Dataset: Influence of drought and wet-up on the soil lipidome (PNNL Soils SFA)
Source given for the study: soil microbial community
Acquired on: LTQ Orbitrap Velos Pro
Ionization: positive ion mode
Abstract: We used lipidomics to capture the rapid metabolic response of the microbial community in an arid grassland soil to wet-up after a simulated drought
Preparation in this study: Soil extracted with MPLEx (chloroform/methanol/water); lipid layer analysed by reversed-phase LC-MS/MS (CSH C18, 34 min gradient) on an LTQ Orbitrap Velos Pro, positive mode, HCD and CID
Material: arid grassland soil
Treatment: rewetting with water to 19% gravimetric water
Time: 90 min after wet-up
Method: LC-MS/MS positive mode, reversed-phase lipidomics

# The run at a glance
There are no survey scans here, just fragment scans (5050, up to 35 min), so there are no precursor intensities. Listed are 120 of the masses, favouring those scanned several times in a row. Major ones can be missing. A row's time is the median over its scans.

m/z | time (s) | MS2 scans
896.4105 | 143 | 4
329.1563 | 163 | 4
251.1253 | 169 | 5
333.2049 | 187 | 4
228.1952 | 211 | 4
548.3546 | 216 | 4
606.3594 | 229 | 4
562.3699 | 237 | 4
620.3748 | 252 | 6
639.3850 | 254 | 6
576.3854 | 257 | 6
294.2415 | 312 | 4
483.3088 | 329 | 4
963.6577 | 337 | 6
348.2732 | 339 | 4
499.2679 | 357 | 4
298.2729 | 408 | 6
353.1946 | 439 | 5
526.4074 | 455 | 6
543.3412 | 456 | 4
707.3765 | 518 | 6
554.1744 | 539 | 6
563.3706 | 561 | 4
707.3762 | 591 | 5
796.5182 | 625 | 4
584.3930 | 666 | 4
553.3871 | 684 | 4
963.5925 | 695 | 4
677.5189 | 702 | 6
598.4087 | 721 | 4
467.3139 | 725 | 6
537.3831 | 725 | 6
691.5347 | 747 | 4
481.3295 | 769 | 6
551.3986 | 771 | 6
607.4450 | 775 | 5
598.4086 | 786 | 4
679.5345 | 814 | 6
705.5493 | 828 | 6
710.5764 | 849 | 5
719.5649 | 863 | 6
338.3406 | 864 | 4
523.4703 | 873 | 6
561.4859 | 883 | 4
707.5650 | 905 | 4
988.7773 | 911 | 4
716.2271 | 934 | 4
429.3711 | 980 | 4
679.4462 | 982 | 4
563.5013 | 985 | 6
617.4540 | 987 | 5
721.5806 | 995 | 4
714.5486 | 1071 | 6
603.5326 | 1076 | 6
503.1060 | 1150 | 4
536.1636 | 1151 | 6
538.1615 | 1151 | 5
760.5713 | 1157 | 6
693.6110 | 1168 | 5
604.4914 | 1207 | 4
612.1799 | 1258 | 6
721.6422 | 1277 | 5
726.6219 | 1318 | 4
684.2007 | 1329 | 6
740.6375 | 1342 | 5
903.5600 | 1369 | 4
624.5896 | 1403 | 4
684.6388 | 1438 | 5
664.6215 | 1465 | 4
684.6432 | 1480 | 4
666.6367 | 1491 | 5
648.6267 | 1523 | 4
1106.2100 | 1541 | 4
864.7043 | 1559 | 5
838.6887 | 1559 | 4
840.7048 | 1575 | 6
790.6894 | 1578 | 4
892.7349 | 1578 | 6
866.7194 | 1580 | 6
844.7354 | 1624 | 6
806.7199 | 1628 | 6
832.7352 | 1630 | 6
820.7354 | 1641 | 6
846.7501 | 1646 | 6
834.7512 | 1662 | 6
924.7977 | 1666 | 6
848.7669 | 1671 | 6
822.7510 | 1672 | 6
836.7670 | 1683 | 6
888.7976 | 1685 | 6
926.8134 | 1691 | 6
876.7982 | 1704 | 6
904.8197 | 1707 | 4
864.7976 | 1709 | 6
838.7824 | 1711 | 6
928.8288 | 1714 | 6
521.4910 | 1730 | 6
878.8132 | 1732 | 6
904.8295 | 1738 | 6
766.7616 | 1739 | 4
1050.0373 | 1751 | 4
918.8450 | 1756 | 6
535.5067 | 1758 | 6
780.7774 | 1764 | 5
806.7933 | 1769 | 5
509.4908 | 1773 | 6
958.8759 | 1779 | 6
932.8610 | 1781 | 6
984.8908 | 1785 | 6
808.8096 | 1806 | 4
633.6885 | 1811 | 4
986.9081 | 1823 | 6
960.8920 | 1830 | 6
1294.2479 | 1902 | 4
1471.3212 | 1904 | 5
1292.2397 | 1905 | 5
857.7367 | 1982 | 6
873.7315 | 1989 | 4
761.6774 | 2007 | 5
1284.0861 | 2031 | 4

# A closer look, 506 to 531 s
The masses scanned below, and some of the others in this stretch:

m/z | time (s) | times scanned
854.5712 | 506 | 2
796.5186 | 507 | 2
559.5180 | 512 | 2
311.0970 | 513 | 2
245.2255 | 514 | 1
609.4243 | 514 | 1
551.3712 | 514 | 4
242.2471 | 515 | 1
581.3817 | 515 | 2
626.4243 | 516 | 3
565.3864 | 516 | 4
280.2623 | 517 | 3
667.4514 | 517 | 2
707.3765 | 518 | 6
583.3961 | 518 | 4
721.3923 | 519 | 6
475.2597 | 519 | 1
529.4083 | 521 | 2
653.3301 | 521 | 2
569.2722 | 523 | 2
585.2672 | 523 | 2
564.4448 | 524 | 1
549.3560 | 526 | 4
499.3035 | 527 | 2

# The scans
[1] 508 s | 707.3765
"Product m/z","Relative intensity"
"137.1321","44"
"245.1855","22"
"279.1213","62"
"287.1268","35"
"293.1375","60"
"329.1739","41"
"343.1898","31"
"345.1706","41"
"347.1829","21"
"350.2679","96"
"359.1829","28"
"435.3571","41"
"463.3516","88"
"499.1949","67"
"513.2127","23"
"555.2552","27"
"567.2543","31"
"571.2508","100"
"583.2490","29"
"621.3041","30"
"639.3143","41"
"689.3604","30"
Mass differences fit C5H8 to 639.3143. Fragments with one fitting formula: 137.1321 C10H17+.

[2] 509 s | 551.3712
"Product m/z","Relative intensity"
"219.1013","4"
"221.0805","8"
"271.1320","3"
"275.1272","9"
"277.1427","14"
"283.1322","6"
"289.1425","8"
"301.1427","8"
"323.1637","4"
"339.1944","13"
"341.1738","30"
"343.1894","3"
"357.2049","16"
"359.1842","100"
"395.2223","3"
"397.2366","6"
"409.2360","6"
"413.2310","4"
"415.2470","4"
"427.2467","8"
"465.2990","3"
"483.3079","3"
C35H51O5+; most likely C35H50O5 as [M+H]+. No structure assigned. Confidence 0.75. Likely class: Prenol lipids.
Peaks:
  m/z 221.0805 C12H13O4+
  m/z 275.1272 C16H19O4+
  m/z 277.1427 C16H21O4+
  m/z 283.1322 C18H19O3+
  m/z 289.1425 C17H21O4+
  m/z 301.1427 C18H21O4+
  m/z 339.1944 C22H27O3+
  m/z 341.1738 C21H25O4+
  m/z 357.2049 C22H29O4+
  m/z 359.1842 C21H27O5+
  m/z 397.2366 C25H33O4+
  m/z 409.2360 C26H33O4+
  m/z 413.2310 C25H33O5+
  m/z 415.2470 C25H35O5+
  m/z 427.2467 C26H35O5+

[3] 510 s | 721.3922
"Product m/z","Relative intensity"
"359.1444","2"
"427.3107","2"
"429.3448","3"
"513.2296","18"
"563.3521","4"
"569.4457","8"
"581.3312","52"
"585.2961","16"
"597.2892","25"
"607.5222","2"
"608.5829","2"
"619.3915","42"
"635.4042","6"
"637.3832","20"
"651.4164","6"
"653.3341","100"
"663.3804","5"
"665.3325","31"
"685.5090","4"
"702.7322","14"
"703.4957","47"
Best ion formula, uncertain: C43H53N4O6+. A better scan would help confirm this.

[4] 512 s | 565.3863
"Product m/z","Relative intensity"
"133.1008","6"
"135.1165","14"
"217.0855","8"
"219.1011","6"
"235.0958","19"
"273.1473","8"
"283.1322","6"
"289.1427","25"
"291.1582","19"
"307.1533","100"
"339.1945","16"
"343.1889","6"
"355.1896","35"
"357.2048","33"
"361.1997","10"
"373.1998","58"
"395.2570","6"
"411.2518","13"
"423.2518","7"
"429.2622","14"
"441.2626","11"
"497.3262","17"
Best ion formula, uncertain: C36H53O5+. Confidence 0.88. Likely class: Prenol lipids.
Peaks:
  m/z 133.1008 C10H13+
  m/z 135.1165 C10H15+
  m/z 217.0855 C13H13O3+
  m/z 219.1011 C13H15O3+
  m/z 235.0958 C13H15O4+
  m/z 273.1473 C17H21O3+
  m/z 283.1322 C18H19O3+
  m/z 289.1427 C17H21O4+
  m/z 291.1582 C17H23O4+
  m/z 307.1533 C17H23O5+
  m/z 339.1945 C22H27O3+
  m/z 343.1889 C21H27O4+
  m/z 355.1896 C22H27O4+
  m/z 357.2048 C22H29O4+
  m/z 361.1997 C21H29O5+
  m/z 373.1998 C22H29O5+
  m/z 395.2570 C26H35O3+
  m/z 411.2518 C26H35O4+
  m/z 423.2518 C27H35O4+
  m/z 429.2622 C26H37O5+
  m/z 441.2626 C27H37O5+
  m/z 497.3262 C31H45O5+ (loss of C5H8)

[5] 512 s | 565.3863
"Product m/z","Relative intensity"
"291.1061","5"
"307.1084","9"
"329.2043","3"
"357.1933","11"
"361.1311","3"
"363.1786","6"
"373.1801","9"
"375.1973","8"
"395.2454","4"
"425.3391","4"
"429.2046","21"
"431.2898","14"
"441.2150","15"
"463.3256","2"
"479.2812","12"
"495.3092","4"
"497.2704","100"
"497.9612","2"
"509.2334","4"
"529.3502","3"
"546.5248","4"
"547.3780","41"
Best ion formula, uncertain: C36H53O5+. A better scan would help confirm this. Much of the strong signal is not assigned to this ion.

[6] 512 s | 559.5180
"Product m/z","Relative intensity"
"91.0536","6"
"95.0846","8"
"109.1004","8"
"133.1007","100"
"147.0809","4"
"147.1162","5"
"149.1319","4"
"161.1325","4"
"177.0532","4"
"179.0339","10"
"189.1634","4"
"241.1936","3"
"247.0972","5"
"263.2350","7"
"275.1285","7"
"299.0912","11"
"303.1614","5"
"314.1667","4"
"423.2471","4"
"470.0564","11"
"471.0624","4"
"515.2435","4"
Likely the lipid FA 18:2 amide (C18H33NO, [2M+H]+). This ion alone may not settle the call. Confidence 0.71.
Peaks:
  m/z 91.0536 C7H7+
  m/z 95.0846 C7H11+
  m/z 109.1004 C8H13+
  m/z 133.1007 C10H13+
  m/z 147.1162 C11H15+
  m/z 161.1325 C12H17+
  m/z 263.2350 C18H31O+

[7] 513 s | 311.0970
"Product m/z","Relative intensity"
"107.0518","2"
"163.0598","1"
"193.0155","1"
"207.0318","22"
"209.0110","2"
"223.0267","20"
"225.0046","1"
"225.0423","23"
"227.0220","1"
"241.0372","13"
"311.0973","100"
Reads as siloxane background ion. Confidence 0.95.

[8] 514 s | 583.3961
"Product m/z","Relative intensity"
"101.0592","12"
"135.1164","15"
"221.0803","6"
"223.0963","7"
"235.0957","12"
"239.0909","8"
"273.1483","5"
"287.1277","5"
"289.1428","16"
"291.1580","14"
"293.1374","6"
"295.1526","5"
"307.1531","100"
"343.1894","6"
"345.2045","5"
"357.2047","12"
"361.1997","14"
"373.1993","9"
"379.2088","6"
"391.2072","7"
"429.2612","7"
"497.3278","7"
C36H55O6+; most likely C36H54O6 as [M+H]+. No structure assigned. Confidence 0.89.
Peaks:
  m/z 101.0592 C5H9O2+
  m/z 135.1164 C10H15+
  m/z 221.0803 C12H13O4+
  m/z 223.0963 C12H15O4+
  m/z 235.0957 C13H15O4+
  m/z 239.0909 C12H15O5+
  m/z 273.1483 C17H21O3+
  m/z 287.1277 C17H19O4+
  m/z 289.1428 C17H21O4+
  m/z 291.1580 C17H23O4+
  m/z 293.1374 C16H21O5+
  m/z 295.1526 C16H23O5+
  m/z 307.1531 C17H23O5+
  m/z 343.1894 C21H27O4+
  m/z 345.2045 C21H29O4+
  m/z 357.2047 C22H29O4+
  m/z 361.1997 C21H29O5+
  m/z 373.1993 C22H29O5+
  m/z 379.2088 C21H31O6+
  m/z 429.2612 C26H37O5+

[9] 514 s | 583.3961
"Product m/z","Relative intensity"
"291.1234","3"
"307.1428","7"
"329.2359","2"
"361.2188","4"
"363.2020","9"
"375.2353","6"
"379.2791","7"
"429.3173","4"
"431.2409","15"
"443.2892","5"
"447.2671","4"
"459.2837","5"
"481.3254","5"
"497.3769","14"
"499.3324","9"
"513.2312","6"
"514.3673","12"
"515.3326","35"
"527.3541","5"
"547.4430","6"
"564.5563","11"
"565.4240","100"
The ion is C36H55O6+. A better scan would help confirm this. Much of the strong signal is not assigned to this ion.

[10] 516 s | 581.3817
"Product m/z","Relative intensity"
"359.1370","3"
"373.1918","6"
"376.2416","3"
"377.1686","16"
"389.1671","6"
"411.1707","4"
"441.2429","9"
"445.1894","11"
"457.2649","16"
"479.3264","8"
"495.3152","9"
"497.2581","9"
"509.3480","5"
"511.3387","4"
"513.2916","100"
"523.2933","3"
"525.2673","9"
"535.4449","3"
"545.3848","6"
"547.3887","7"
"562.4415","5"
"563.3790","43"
Best ion formula, uncertain: C36H53O6+. A better scan would help confirm this. Much of the strong signal is not assigned to this ion.

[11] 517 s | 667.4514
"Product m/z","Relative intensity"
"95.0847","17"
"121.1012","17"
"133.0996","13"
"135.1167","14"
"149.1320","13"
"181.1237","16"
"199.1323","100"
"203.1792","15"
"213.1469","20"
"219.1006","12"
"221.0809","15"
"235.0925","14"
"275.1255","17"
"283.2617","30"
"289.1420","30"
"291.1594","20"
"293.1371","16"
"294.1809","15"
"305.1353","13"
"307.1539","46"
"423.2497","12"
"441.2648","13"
Best ion formula, uncertain: C36H63N2O9+. This ion alone may not settle the call. Confidence 0.89.
Peaks:
  m/z 95.0847 C7H11+
  m/z 121.1012 C9H13+
  m/z 135.1167 C10H15+
  m/z 149.1320 C11H17+
  m/z 199.1323 C11H19O3+
  m/z 203.1792 C15H23+
  m/z 213.1469 C12H21O3+
  m/z 219.1006 C13H15O3+
  m/z 221.0809 C12H13O4+
  m/z 235.0925 C8H15N2O6+
  m/z 283.2617 C18H35O2+
  m/z 289.1420 C17H21O4+
  m/z 291.1594 C17H23O4+
  m/z 293.1371 C16H21O5+
  m/z 294.1809 C17H26O4+•
  m/z 307.1539 C17H23O5+

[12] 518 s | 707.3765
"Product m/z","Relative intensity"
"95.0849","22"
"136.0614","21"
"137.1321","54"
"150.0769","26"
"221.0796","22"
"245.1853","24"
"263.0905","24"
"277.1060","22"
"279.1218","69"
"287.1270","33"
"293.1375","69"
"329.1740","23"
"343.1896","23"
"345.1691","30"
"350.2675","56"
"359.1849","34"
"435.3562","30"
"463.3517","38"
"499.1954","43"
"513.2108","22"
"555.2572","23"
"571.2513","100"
Fragments with one fitting formula: 150.0769 C6H8N5+, 137.1321 C10H17+, 136.0614 C5H6N5+, 95.0849 C7H11+. Often a marker: 136.0614 (protonated adenine); isomers are possible. Ranked ion formulas (unconfirmed): C29H59N2O17+ 0.17.

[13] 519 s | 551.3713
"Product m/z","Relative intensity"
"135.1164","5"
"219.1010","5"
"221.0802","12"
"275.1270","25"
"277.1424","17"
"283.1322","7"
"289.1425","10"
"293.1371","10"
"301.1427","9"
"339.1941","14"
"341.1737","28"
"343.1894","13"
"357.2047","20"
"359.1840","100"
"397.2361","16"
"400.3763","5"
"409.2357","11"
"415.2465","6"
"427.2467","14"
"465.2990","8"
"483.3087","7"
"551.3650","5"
C35H51O5+; most likely C35H50O5 as [M+H]+. No structure assigned. Confidence 0.74.
Peaks:
  m/z 135.1164 C10H15+
  m/z 219.1010 C13H15O3+
  m/z 221.0802 C12H13O4+
  m/z 275.1270 C16H19O4+
  m/z 277.1424 C16H21O4+
  m/z 283.1322 C18H19O3+
  m/z 289.1425 C17H21O4+
  m/z 293.1371 C16H21O5+
  m/z 301.1427 C18H21O4+
  m/z 339.1941 C22H27O3+
  m/z 341.1737 C21H25O4+
  m/z 343.1894 C21H27O4+
  m/z 357.2047 C22H29O4+
  m/z 359.1840 C21H27O5+
  m/z 397.2361 C25H33O4+
  m/z 409.2357 C26H33O4+
  m/z 415.2465 C25H35O5+
  m/z 427.2467 C26H35O5+
  m/z 465.2990 C30H41O4+ (loss of C5H10O)
  m/z 483.3087 C30H43O5+ (loss of C5H8)
  m/z 551.3650 precursor

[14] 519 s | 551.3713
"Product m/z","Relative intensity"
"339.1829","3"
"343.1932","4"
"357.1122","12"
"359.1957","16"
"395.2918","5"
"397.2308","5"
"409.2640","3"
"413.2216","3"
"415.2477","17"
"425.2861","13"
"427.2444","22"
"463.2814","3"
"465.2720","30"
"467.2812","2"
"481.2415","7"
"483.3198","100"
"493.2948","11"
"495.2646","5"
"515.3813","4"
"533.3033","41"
Best ion formula, uncertain: C35H51O5+. A better scan would help confirm this. Much of the strong signal is not assigned to this ion.

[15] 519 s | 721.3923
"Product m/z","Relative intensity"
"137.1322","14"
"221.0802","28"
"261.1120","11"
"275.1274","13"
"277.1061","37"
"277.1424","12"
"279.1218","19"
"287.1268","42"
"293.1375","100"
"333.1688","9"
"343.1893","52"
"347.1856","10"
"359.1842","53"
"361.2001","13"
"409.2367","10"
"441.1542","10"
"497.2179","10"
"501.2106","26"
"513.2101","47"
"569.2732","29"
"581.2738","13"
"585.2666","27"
Best ion formula, uncertain: C43H53N4O6+. A better scan would help confirm this. Confidence 0.74.
Peaks:
  m/z 137.1322 C10H17+
  m/z 221.0802 C12H13O4+
  m/z 277.1424 C16H21O4+
  m/z 441.1542 C25H21N4O4+
  m/z 501.2106 C28H29N4O5+
  m/z 513.2101 C29H29N4O5+
  m/z 569.2732 C33H37N4O5+
  m/z 581.2738 C34H37N4O5+
  m/z 585.2666 C33H37N4O6+

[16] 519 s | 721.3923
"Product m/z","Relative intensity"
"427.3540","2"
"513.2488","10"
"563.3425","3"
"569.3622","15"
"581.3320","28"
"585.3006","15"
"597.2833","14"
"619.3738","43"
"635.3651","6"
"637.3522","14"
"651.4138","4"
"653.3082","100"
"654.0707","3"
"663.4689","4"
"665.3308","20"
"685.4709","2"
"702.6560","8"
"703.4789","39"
Best ion formula, uncertain: C43H53N4O6+. A better scan would help confirm this.

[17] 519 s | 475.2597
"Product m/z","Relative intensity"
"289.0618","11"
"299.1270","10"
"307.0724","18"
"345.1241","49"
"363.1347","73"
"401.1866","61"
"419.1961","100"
Mass differences fit C4H8 to 419.1961. Ranked ion formulas (unconfirmed): C27H40O5P+ 0.28.

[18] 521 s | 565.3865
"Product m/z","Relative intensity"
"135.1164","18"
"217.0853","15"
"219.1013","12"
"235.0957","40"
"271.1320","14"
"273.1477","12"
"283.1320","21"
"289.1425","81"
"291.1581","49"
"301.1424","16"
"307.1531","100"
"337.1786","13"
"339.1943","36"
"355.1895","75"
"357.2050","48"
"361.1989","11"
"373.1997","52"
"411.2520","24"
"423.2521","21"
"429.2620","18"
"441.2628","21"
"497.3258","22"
Best ion formula, uncertain: C36H53O5+. Confidence 0.88. Likely class: Prenol lipids.
Peaks:
  m/z 135.1164 C10H15+
  m/z 217.0853 C13H13O3+
  m/z 219.1013 C13H15O3+
  m/z 235.0957 C13H15O4+
  m/z 271.1320 C17H19O3+
  m/z 273.1477 C17H21O3+
  m/z 283.1320 C18H19O3+
  m/z 289.1425 C17H21O4+
  m/z 291.1581 C17H23O4+
  m/z 301.1424 C18H21O4+
  m/z 307.1531 C17H23O5+
  m/z 337.1786 C22H25O3+
  m/z 339.1943 C22H27O3+
  m/z 355.1895 C22H27O4+
  m/z 357.2050 C22H29O4+
  m/z 361.1989 C21H29O5+
  m/z 373.1997 C22H29O5+
  m/z 411.2520 C26H35O4+
  m/z 423.2521 C27H35O4+
  m/z 429.2620 C26H37O5+
  m/z 441.2628 C27H37O5+
  m/z 497.3258 C31H45O5+ (loss of C5H8)

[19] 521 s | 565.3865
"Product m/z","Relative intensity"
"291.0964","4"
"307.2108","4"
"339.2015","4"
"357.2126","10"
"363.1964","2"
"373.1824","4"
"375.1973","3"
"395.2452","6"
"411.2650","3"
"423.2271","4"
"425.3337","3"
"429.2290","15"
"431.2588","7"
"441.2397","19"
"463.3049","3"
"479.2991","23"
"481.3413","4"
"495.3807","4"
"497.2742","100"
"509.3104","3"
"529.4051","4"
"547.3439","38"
Best ion formula, uncertain: C36H53O5+. A better scan would help confirm this. Much of the strong signal is not assigned to this ion.

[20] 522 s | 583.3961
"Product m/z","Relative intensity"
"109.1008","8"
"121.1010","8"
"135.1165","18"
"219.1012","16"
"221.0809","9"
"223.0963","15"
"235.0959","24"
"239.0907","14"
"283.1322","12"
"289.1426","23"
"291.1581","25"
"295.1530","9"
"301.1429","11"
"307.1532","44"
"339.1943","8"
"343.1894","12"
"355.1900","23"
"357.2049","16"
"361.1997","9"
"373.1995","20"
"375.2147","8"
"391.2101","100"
C36H55O6+; most likely C36H54O6 as [M+H]+. No structure assigned. Confidence 0.89.
Peaks:
  m/z 109.1008 C8H13+
  m/z 121.1010 C9H13+
  m/z 135.1165 C10H15+
  m/z 219.1012 C13H15O3+
  m/z 221.0809 C12H13O4+
  m/z 223.0963 C12H15O4+
  m/z 235.0959 C13H15O4+
  m/z 239.0907 C12H15O5+
  m/z 283.1322 C18H19O3+
  m/z 289.1426 C17H21O4+
  m/z 291.1581 C17H23O4+
  m/z 295.1530 C16H23O5+
  m/z 301.1429 C18H21O4+
  m/z 307.1532 C17H23O5+
  m/z 339.1943 C22H27O3+
  m/z 343.1894 C21H27O4+
  m/z 355.1900 C22H27O4+
  m/z 357.2049 C22H29O4+
  m/z 361.1997 C21H29O5+
  m/z 373.1995 C22H29O5+
  m/z 375.2147 C22H31O5+
  m/z 391.2101 C22H31O6+

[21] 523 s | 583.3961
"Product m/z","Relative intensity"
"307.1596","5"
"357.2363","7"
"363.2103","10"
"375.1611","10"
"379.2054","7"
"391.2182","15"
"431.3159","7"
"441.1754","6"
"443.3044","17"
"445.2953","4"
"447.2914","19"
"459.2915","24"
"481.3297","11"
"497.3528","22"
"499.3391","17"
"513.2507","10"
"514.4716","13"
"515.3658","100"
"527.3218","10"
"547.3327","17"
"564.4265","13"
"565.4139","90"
The ion is C36H55O6+. A better scan would help confirm this. Much of the strong signal is not assigned to this ion.

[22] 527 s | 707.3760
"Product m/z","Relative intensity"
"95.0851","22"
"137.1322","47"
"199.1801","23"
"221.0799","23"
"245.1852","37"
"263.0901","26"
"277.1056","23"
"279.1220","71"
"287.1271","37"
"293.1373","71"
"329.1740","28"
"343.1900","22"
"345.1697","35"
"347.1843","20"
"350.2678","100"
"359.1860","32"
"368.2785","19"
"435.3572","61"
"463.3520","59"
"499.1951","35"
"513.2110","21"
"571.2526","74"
Fragments with one fitting formula: 137.1322 C10H17+, 95.0851 C7H11+. Ranked ion formulas (unconfirmed): C29H59N2O17+ 0.12.

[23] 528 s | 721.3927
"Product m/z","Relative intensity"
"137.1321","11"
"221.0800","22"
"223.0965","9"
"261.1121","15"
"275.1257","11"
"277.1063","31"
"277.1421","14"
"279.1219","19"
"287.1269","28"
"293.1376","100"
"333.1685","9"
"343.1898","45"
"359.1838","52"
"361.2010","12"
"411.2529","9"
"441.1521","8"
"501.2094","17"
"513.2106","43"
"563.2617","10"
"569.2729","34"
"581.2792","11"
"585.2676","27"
Best ion formula, uncertain: C43H53N4O6+. A better scan would help confirm this. Confidence 0.73.
Peaks:
  m/z 137.1321 C10H17+
  m/z 221.0800 C12H13O4+
  m/z 277.1421 C16H21O4+
  m/z 441.1521 C25H21N4O4+
  m/z 501.2094 C28H29N4O5+
  m/z 513.2106 C29H29N4O5+
  m/z 563.2617 C34H35N4O4+
  m/z 569.2729 C33H37N4O5+
  m/z 585.2676 C33H37N4O6+

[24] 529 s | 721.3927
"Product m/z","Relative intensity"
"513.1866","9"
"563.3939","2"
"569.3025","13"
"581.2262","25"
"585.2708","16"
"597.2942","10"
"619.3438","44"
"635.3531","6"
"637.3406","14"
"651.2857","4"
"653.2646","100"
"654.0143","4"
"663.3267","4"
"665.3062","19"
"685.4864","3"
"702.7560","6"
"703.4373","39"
Best ion formula, uncertain: C43H53N4O6+. A better scan would help confirm this. Much of the strong signal is not assigned to this ion.

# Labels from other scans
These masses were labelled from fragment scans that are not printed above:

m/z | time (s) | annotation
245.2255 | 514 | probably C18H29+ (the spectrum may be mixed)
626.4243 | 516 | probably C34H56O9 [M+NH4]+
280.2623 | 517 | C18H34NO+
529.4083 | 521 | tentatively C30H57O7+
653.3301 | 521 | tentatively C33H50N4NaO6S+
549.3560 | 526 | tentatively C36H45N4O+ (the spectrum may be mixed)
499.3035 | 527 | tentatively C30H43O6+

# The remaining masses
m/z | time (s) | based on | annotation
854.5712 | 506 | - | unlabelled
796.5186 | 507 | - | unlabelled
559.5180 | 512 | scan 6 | likely FA 18:2 amide, C18H33NO [2M+H]+
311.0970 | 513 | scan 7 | probably a siloxane background ion
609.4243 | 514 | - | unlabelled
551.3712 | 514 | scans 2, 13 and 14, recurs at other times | probably C35H50O5 [M+H]+ (perhaps background, or a peak's tail)
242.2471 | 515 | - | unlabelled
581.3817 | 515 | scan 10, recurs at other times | tentatively C36H53O6+ (the spectrum may be mixed) (perhaps background, or a peak's tail)
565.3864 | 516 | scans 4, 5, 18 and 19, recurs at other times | tentatively C36H53O5+ (perhaps background, or a peak's tail)
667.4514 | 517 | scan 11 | tentatively C36H63N2O9+
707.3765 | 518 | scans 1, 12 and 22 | unlabelled
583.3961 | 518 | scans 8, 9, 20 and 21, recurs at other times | probably C36H54O6 [M+H]+ (perhaps background, or a peak's tail)
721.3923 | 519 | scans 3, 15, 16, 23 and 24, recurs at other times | tentatively C43H53N4O6+ (perhaps background, or a peak's tail)
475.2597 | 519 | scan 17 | unlabelled
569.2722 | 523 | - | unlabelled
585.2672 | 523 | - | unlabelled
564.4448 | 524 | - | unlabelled